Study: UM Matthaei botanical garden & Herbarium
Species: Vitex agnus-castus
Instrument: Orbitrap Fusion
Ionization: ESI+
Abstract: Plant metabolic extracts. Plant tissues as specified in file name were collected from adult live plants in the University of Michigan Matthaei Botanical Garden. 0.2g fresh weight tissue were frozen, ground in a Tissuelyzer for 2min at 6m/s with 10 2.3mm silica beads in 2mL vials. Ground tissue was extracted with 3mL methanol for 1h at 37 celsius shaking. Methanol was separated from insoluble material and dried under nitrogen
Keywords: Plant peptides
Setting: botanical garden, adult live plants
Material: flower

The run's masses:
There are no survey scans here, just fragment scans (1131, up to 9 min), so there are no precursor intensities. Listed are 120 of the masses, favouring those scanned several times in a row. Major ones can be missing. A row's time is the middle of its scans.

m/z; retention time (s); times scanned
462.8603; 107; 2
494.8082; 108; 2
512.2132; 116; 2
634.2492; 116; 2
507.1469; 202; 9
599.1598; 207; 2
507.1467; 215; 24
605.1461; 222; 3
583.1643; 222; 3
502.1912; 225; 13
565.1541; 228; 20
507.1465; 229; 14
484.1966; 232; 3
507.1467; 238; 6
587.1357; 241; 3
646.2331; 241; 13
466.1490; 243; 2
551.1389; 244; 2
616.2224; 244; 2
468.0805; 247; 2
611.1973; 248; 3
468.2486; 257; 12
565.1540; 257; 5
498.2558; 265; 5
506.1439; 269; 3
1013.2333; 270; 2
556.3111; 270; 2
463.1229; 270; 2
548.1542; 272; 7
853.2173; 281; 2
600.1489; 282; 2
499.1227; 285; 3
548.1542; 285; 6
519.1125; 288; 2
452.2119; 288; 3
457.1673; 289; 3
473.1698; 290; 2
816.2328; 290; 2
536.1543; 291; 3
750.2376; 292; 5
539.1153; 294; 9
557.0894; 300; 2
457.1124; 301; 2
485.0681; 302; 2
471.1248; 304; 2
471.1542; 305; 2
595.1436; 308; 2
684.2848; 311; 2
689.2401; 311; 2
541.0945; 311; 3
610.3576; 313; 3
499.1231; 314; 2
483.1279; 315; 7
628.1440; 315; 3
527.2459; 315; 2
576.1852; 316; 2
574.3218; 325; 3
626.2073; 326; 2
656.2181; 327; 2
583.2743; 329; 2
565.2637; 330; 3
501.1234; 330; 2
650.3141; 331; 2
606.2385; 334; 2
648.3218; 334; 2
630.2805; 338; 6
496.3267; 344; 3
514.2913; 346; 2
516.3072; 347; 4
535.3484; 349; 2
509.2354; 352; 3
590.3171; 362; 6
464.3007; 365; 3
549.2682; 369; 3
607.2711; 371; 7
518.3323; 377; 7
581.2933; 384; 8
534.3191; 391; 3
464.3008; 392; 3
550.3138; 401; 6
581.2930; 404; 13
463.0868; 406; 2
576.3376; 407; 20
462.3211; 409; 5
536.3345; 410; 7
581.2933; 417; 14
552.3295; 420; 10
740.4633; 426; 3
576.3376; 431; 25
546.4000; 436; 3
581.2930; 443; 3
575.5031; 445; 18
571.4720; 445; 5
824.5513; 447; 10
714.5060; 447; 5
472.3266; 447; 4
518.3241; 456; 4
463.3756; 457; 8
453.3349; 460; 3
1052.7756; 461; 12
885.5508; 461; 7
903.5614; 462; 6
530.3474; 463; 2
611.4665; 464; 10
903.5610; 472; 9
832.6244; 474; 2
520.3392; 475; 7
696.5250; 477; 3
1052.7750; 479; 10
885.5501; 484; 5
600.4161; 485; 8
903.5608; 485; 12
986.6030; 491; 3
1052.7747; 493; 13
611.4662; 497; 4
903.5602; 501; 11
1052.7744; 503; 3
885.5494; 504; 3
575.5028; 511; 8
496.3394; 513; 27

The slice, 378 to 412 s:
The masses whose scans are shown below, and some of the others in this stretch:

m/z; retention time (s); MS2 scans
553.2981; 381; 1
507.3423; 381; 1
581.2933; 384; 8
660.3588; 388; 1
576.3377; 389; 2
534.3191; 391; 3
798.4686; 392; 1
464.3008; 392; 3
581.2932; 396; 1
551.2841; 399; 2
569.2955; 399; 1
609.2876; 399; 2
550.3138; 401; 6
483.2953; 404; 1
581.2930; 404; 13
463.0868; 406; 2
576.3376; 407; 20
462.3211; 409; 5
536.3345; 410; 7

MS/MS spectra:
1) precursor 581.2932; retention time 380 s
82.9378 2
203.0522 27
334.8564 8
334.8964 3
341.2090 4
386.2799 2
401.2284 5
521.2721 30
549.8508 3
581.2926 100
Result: C28H46NaO11+; most likely C28H46O11 as [M+Na]+. No structure assigned. Estimated probability 0.94.
Peaks:
581.2926 precursor
521.2721 C26H42NaO9+
401.2284 C22H34NaO5+
341.2090 C20H30NaO3+
203.0522 C6H12NaO6+

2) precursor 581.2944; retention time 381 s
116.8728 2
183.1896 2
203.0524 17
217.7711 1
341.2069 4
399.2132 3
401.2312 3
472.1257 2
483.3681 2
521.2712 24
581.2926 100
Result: C28H46NaO11+; most likely C28H46O11 as [M+Na]+. No structure assigned. Estimated probability 0.94.
Peaks:
581.2926 precursor
521.2712 C26H42NaO9+
401.2312 C22H34NaO5+
399.2132 C22H32NaO5+
203.0524 C6H12NaO6+

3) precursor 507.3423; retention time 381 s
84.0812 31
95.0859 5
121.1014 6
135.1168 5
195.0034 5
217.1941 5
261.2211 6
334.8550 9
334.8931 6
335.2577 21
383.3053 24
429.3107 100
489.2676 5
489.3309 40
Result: Ion formula probably C28H47N2O6+. Estimated probability 0.80.
Peaks:
489.3309 C28H45N2O5+
429.3107 C26H41N2O3+
383.3053 C25H39N2O+
335.2577 C21H35O3+
261.2211 C18H29O+
217.1941 C16H25+
135.1168 C10H15+
121.1014 C9H13+
95.0859 C7H11+
84.0812 C5H10N+

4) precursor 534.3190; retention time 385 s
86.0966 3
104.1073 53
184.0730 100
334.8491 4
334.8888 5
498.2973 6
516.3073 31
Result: [M+H]+ of PC 18:2, C26H48NO8P. Estimated probability 0.90.
Peaks:
516.3073 C26H47NO7P+
498.2973 C26H45NO6P+
184.0730 C5H15NO4P+
104.1073 C5H14NO+

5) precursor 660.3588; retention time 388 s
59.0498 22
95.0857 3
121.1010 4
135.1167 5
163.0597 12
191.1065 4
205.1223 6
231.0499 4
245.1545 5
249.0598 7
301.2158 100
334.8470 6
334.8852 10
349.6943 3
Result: Ion formula probably C32H54NO13+. Estimated probability 0.70.
Peaks:
301.2158 C20H29O2+
249.0598 C9H13O8+
245.1545 C16H21O2+
205.1223 C13H17O2+
191.1065 C12H15O2+
163.0597 C6H11O5+
135.1167 C10H15+
121.1010 C9H13+
59.0498 C3H7O+

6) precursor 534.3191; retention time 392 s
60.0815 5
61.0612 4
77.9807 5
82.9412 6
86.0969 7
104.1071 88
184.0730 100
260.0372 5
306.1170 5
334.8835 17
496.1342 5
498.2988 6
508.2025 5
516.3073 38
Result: Probably PC 18:2, C26H48NO8P, as [M+H]+. Estimated probability 0.86.
Peaks:
516.3073 C26H47NO7P+
498.2988 C26H45NO6P+
184.0730 C5H15NO4P+
104.1071 C5H14NO+
86.0969 C5H12N+
60.0815 C3H10N+

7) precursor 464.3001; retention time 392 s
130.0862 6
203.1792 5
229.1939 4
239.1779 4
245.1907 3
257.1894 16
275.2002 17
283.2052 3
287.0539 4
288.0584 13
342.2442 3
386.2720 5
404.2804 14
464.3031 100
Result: Ion formula probably C26H42NO6+. Estimated probability 0.63.
Peaks:
464.3031 precursor
404.2804 C24H38NO4+
342.2442 C22H32NO2+
283.2052 C20H27O+
275.2002 C18H27O2+
257.1894 C18H25O+
245.1907 C17H25O+
203.1792 C15H23+
130.0862 C6H12NO2+

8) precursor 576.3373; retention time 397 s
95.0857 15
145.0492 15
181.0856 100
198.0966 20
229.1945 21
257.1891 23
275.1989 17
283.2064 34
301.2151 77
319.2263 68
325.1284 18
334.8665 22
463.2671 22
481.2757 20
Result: Ion formula C28H50NO11+; adduct and structure open. Estimated probability 0.93.
Peaks:
463.2671 C26H39O7+
319.2263 C20H31O3+
301.2151 C20H29O2+
283.2064 C20H27O+
257.1891 C18H25O+
229.1945 C17H25+
198.0966 C6H16NO6+
181.0856 C10H13O3+
145.0492 C6H9O4+
95.0857 C7H11+

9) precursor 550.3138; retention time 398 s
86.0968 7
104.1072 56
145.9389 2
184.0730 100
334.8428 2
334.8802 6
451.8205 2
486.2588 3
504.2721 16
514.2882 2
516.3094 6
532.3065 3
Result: C26H49NO9P+; most likely C26H48NO9P as [M+H]+. No structure assigned. Estimated probability 0.84. Likely class: Glycerophospholipids.
Peaks:
504.2721 C24H43NO8P+
184.0730 C5H15NO4P+
104.1072 C5H14NO+
86.0968 C5H12N+

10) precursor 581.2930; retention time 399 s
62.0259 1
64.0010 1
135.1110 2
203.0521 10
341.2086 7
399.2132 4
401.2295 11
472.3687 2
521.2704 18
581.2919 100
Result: C28H46NaO11+; most likely C28H46O11 as [M+Na]+. No structure assigned. Estimated probability 0.96.
Peaks:
581.2919 precursor
521.2704 C26H42NaO9+
401.2295 C22H34NaO5+
399.2132 C22H32NaO5+
341.2086 C20H30NaO3+
203.0521 C6H12NaO6+

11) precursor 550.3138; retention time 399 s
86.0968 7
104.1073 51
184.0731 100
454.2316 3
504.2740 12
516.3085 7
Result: Ion formula C26H49NO9P+; adduct and structure open. Estimated probability 0.93. Likely class: Glycerophospholipids.
Peaks:
504.2740 C24H43NO8P+
184.0731 C5H15NO4P+
104.1073 C5H14NO+
86.0968 C5H12N+

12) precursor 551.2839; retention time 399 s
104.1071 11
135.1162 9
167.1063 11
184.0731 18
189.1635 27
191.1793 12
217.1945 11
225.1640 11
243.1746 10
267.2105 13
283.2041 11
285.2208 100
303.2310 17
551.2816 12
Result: Ion formula C29H43O10+; adduct and structure open. Estimated probability 0.98.
Peaks:
551.2816 precursor
303.2310 C20H31O2+
285.2208 C20H29O+
267.2105 C20H27+
243.1746 C17H23O+
225.1640 C17H21+
217.1945 C16H25+
191.1793 C14H23+
189.1635 C14H21+
167.1063 C10H15O2+
135.1162 C10H15+

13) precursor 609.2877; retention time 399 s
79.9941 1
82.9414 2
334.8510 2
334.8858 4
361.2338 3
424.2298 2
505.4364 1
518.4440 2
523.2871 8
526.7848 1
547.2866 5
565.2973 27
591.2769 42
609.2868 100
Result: C29H46NaO12+; most likely C29H46O12 as [M+Na]+. No structure assigned. Estimated probability 0.96.
Peaks:
609.2868 precursor
591.2769 C29H44NaO11+
565.2973 C28H46NaO10+
547.2866 C28H44NaO9+
523.2871 C26H44NaO9+
361.2338 C20H34NaO4+

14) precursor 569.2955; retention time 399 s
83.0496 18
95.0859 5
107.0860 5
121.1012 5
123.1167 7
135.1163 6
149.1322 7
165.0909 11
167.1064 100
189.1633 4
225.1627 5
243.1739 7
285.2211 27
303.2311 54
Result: Ion formula probably C29H45O11+. Estimated probability 0.78.
Peaks:
303.2311 C20H31O2+
285.2211 C20H29O+
243.1739 C17H23O+
189.1633 C14H21+
167.1064 C10H15O2+
165.0909 C10H13O2+
149.1322 C11H17+
135.1163 C10H15+
123.1167 C9H15+
121.1012 C9H13+
107.0860 C8H11+
95.0859 C7H11+
83.0496 C5H7O+

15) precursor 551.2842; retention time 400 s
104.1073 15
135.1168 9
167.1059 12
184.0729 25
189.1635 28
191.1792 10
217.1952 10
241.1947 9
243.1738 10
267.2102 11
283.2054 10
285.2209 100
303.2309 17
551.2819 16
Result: Ion formula C29H43O10+; adduct and structure open. Estimated probability 0.98.
Peaks:
551.2819 precursor
303.2309 C20H31O2+
285.2209 C20H29O+
283.2054 C20H27O+
267.2102 C20H27+
243.1738 C17H23O+
241.1947 C18H25+
217.1952 C16H25+
191.1792 C14H23+
189.1635 C14H21+
167.1059 C10H15O2+
135.1168 C10H15+

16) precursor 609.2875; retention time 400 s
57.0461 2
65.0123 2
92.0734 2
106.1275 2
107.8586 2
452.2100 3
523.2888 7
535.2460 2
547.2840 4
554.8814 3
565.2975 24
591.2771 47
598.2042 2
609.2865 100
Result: C29H46NaO12+; most likely C29H46O12 as [M+Na]+. No structure assigned. This scan alone may not settle the call. Estimated probability 0.84.
Peaks:
609.2865 precursor
591.2771 C29H44NaO11+
565.2975 C28H46NaO10+
523.2888 C26H44NaO9+

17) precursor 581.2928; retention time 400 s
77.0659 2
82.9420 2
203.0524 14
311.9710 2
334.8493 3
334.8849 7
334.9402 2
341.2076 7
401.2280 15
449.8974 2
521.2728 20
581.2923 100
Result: C28H46NaO11+; most likely C28H46O11 as [M+Na]+. No structure assigned. Estimated probability 0.95.
Peaks:
581.2923 precursor
521.2728 C26H42NaO9+
401.2280 C22H34NaO5+
341.2076 C20H30NaO3+
203.0524 C6H12NaO6+

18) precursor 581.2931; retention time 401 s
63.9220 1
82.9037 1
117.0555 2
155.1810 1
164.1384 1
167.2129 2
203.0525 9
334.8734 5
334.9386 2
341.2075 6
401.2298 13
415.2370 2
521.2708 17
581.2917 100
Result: C28H46NaO11+; most likely C28H46O11 as [M+Na]+. No structure assigned. Estimated probability 0.94.
Peaks:
581.2917 precursor
521.2708 C26H42NaO9+
401.2298 C22H34NaO5+
341.2075 C20H30NaO3+
203.0525 C6H12NaO6+
117.0555 C5H9O3+

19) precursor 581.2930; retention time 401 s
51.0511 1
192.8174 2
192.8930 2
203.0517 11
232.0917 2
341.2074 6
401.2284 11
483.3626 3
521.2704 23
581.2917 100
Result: C28H46NaO11+; most likely C28H46O11 as [M+Na]+. No structure assigned. Estimated probability 0.96.
Peaks:
581.2917 precursor
521.2704 C26H42NaO9+
401.2284 C22H34NaO5+
341.2074 C20H30NaO3+
203.0517 C6H12NaO6+

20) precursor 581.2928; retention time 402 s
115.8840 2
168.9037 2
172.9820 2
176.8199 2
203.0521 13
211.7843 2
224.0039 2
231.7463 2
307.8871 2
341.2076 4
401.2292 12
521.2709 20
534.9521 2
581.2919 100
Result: C28H46NaO11+; most likely C28H46O11 as [M+Na]+. No structure assigned. Estimated probability 0.95.
Peaks:
581.2919 precursor
521.2709 C26H42NaO9+
401.2292 C22H34NaO5+
341.2076 C20H30NaO3+
203.0521 C6H12NaO6+

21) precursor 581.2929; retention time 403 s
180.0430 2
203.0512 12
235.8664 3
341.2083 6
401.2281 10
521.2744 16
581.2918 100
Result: C28H46NaO11+; most likely C28H46O11 as [M+Na]+. No structure assigned. Estimated probability 0.97.
Peaks:
581.2918 precursor
401.2281 C22H34NaO5+
341.2083 C20H30NaO3+

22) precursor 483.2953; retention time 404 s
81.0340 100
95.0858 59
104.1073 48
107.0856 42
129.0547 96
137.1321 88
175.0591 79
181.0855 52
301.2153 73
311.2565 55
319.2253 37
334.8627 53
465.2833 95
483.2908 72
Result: Low-mass fragments fit 137.1321 C10H17+, 129.0547 C6H9O3+, 107.0856 C8H11+, 104.1073 C5H14NO+, 95.0858 C7H11+, 81.0340 C5H5O+. Commonly read as 104.1073 (choline), though other structures fit.

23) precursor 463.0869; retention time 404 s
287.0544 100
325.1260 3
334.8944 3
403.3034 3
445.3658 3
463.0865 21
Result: [M+H]+ of C21H18O12; a weak lead is Scutellarein-7-glucuronide, O=C(O)C1OC(Oc2cc3oc(-c4ccc(O)cc4)cc(=O)c3c(O)c2O)C(O)C(O)C1O or something close to it. Estimated probability 0.55. Likely class: Flavonoids.
Peaks:
463.0865 precursor
287.0544 C15H11O6+
Candidates, with the chance of each:
Scutellarein-7-glucuronide, O=C(O)C1OC(Oc2cc3oc(-c4ccc(O)cc4)cc(=O)c3c(O)c2O)C(O)C(O)C1O as [M+H]+ (22%)
Luteolin 7-glucuronide, O=C(O)C1OC(Oc2cc(O)c3c(=O)cc(-c4ccc(O)c(O)c4)oc3c2)C(O)C(O)C1O as [M+H]+ (15%)
O=C(O)C1OC(Oc2cc3c(O)cc(O)cc3[o+]c2-c2ccc(O)c(O)c2)C(O)C(O)C1O as [M]+ (10%)
O=C(O)C1OC(Oc2cc(O)c3cc(O)c(-c4ccc(O)c(O)c4)[o+]c3c2)C(O)C(O)C1O as [M]+ (10%)
O=C(O)C1OC(Oc2cc(-c3[o+]c4cc(O)cc(O)c4cc3O)ccc2O)C(O)C(O)C1O as [M]+ (4%)
not listed (39%)

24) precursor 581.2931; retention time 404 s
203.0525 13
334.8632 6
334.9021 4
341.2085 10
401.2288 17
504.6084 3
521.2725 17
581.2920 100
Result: C28H46NaO11+; most likely C28H46O11 as [M+Na]+. No structure assigned. Estimated probability 0.96.
Peaks:
581.2920 precursor
521.2725 C26H42NaO9+
401.2288 C22H34NaO5+
341.2085 C20H30NaO3+
203.0525 C6H12NaO6+

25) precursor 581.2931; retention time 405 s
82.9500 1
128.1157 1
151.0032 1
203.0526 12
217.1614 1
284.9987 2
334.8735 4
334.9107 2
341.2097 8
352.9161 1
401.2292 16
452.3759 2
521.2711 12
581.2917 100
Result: C28H46NaO11+; most likely C28H46O11 as [M+Na]+. No structure assigned. Estimated probability 0.95.
Peaks:
581.2917 precursor
521.2711 C26H42NaO9+
401.2292 C22H34NaO5+
341.2097 C20H30NaO3+
203.0526 C6H12NaO6+

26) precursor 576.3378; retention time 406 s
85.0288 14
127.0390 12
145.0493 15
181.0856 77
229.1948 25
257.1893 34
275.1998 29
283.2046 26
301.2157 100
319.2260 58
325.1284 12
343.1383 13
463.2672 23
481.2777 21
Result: Elutes with scan 10, and the two masses fit one molecule, C28H46O11, as [M+Na]+ there and [M+NH4]+ here. That would make the ion C28H50NO11+.
Peaks:
481.2777 C26H41O8+
463.2672 C26H39O7+
343.1383 C16H23O8+
319.2260 C20H31O3+
301.2157 C20H29O2+
283.2046 C20H27O+
275.1998 C18H27O2+
257.1893 C18H25O+
229.1948 C17H25+
181.0856 C10H13O3+
145.0493 C6H9O4+
127.0390 C6H7O3+
85.0288 C4H5O2+

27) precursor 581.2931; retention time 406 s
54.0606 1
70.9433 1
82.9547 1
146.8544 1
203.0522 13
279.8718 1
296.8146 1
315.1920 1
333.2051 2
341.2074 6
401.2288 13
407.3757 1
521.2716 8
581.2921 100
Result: C28H46NaO11+; most likely C28H46O11 as [M+Na]+. No structure assigned. Estimated probability 0.97.
Peaks:
581.2921 precursor
521.2716 C26H42NaO9+
401.2288 C22H34NaO5+
341.2074 C20H30NaO3+
315.1920 C18H28NaO3+
203.0522 C6H12NaO6+

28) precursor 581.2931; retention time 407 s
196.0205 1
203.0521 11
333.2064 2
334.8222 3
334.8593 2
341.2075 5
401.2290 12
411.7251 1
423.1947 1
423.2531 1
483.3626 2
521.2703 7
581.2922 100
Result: C28H46NaO11+; most likely C28H46O11 as [M+Na]+. No structure assigned. Estimated probability 0.95.
Peaks:
581.2922 precursor
521.2703 C26H42NaO9+
423.2531 C27H35O4+
401.2290 C22H34NaO5+
341.2075 C20H30NaO3+
333.2064 C20H29O4+
203.0521 C6H12NaO6+

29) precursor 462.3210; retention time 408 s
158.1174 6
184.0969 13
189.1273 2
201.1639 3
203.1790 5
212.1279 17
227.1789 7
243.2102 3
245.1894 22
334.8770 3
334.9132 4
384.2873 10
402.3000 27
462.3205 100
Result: Ion formula C27H44NO5+; adduct and structure open. Estimated probability 0.95.
Peaks:
462.3205 precursor
402.3000 C25H40NO3+
245.1894 C17H25O+
243.2102 C18H27+
227.1789 C17H23+
212.1279 C11H18NO3+
203.1790 C15H23+
201.1639 C15H21+
189.1273 C13H17O+
184.0969 C9H14NO3+
158.1174 C8H16NO2+

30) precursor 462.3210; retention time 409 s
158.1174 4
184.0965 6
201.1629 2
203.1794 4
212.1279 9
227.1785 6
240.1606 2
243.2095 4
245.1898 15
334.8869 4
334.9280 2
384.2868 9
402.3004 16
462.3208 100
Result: Ion formula C27H44NO5+; adduct and structure open. Estimated probability 0.95.
Peaks:
462.3208 precursor
402.3004 C25H40NO3+
245.1898 C17H25O+
240.1606 C13H22NO3+
227.1785 C17H23+
212.1279 C11H18NO3+
203.1794 C15H23+
201.1629 C15H21+
184.0965 C9H14NO3+
158.1174 C8H16NO2+

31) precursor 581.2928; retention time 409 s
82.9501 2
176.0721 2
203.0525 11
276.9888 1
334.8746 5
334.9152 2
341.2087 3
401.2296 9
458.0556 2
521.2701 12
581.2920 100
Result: C28H46NaO11+; most likely C28H46O11 as [M+Na]+. No structure assigned. Estimated probability 0.95.
Peaks:
581.2920 precursor
521.2701 C26H42NaO9+
401.2296 C22H34NaO5+
341.2087 C20H30NaO3+
203.0525 C6H12NaO6+

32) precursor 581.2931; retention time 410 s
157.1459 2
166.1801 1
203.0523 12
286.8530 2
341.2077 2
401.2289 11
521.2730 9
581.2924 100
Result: C28H46NaO11+; most likely C28H46O11 as [M+Na]+. No structure assigned. Estimated probability 0.97.
Peaks:
581.2924 precursor
521.2730 C26H42NaO9+
401.2289 C22H34NaO5+
341.2077 C20H30NaO3+
203.0523 C6H12NaO6+

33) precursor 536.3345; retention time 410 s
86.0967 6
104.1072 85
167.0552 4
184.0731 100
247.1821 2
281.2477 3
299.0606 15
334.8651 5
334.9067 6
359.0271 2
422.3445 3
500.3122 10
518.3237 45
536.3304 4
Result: Tentatively the lipid LPC 18:2;O (C26H50NO8P, [M+H]+). Estimated probability 0.93.
Peaks:
536.3304 precursor
518.3237 C26H49NO7P+
500.3122 C26H47NO6P+
184.0731 C5H15NO4P+
104.1072 C5H14NO+
86.0967 C5H12N+

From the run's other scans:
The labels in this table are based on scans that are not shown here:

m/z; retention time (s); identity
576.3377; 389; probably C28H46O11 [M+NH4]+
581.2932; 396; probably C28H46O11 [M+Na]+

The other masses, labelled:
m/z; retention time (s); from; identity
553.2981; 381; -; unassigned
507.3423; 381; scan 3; tentatively C28H47N2O6+
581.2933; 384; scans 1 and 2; probably C28H46O11 [M+Na]+
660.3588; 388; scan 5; tentatively C32H54NO13+
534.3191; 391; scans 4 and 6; PC 18:2, C26H48NO8P [M+H]+
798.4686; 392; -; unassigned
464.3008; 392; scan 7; tentatively C26H42NO6+
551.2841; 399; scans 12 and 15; C29H43O10+
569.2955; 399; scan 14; tentatively C29H45O11+
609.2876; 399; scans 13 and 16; probably C29H46O12 [M+Na]+
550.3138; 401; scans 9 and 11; probably C26H48NO9P [M+H]+
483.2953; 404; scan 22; unassigned
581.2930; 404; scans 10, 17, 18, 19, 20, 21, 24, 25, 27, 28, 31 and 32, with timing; probably [M+Na]+ of the molecule that gives 576.3376 (C28H46O11)
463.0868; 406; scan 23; tentatively Scutellarein-7-glucuronide or an isomer, C21H18O12 [M+H]+
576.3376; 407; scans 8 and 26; probably C28H46O11 [M+NH4]+
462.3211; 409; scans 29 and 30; C27H44NO5+
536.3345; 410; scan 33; tentatively LPC 18:2;O, C26H50NO8P [M+H]+

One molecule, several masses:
- At 407 s, 2 masses probably come from one molecule, C28H46O11: 576.3376 [M+NH4]+ and 581.2930 [M+Na]+.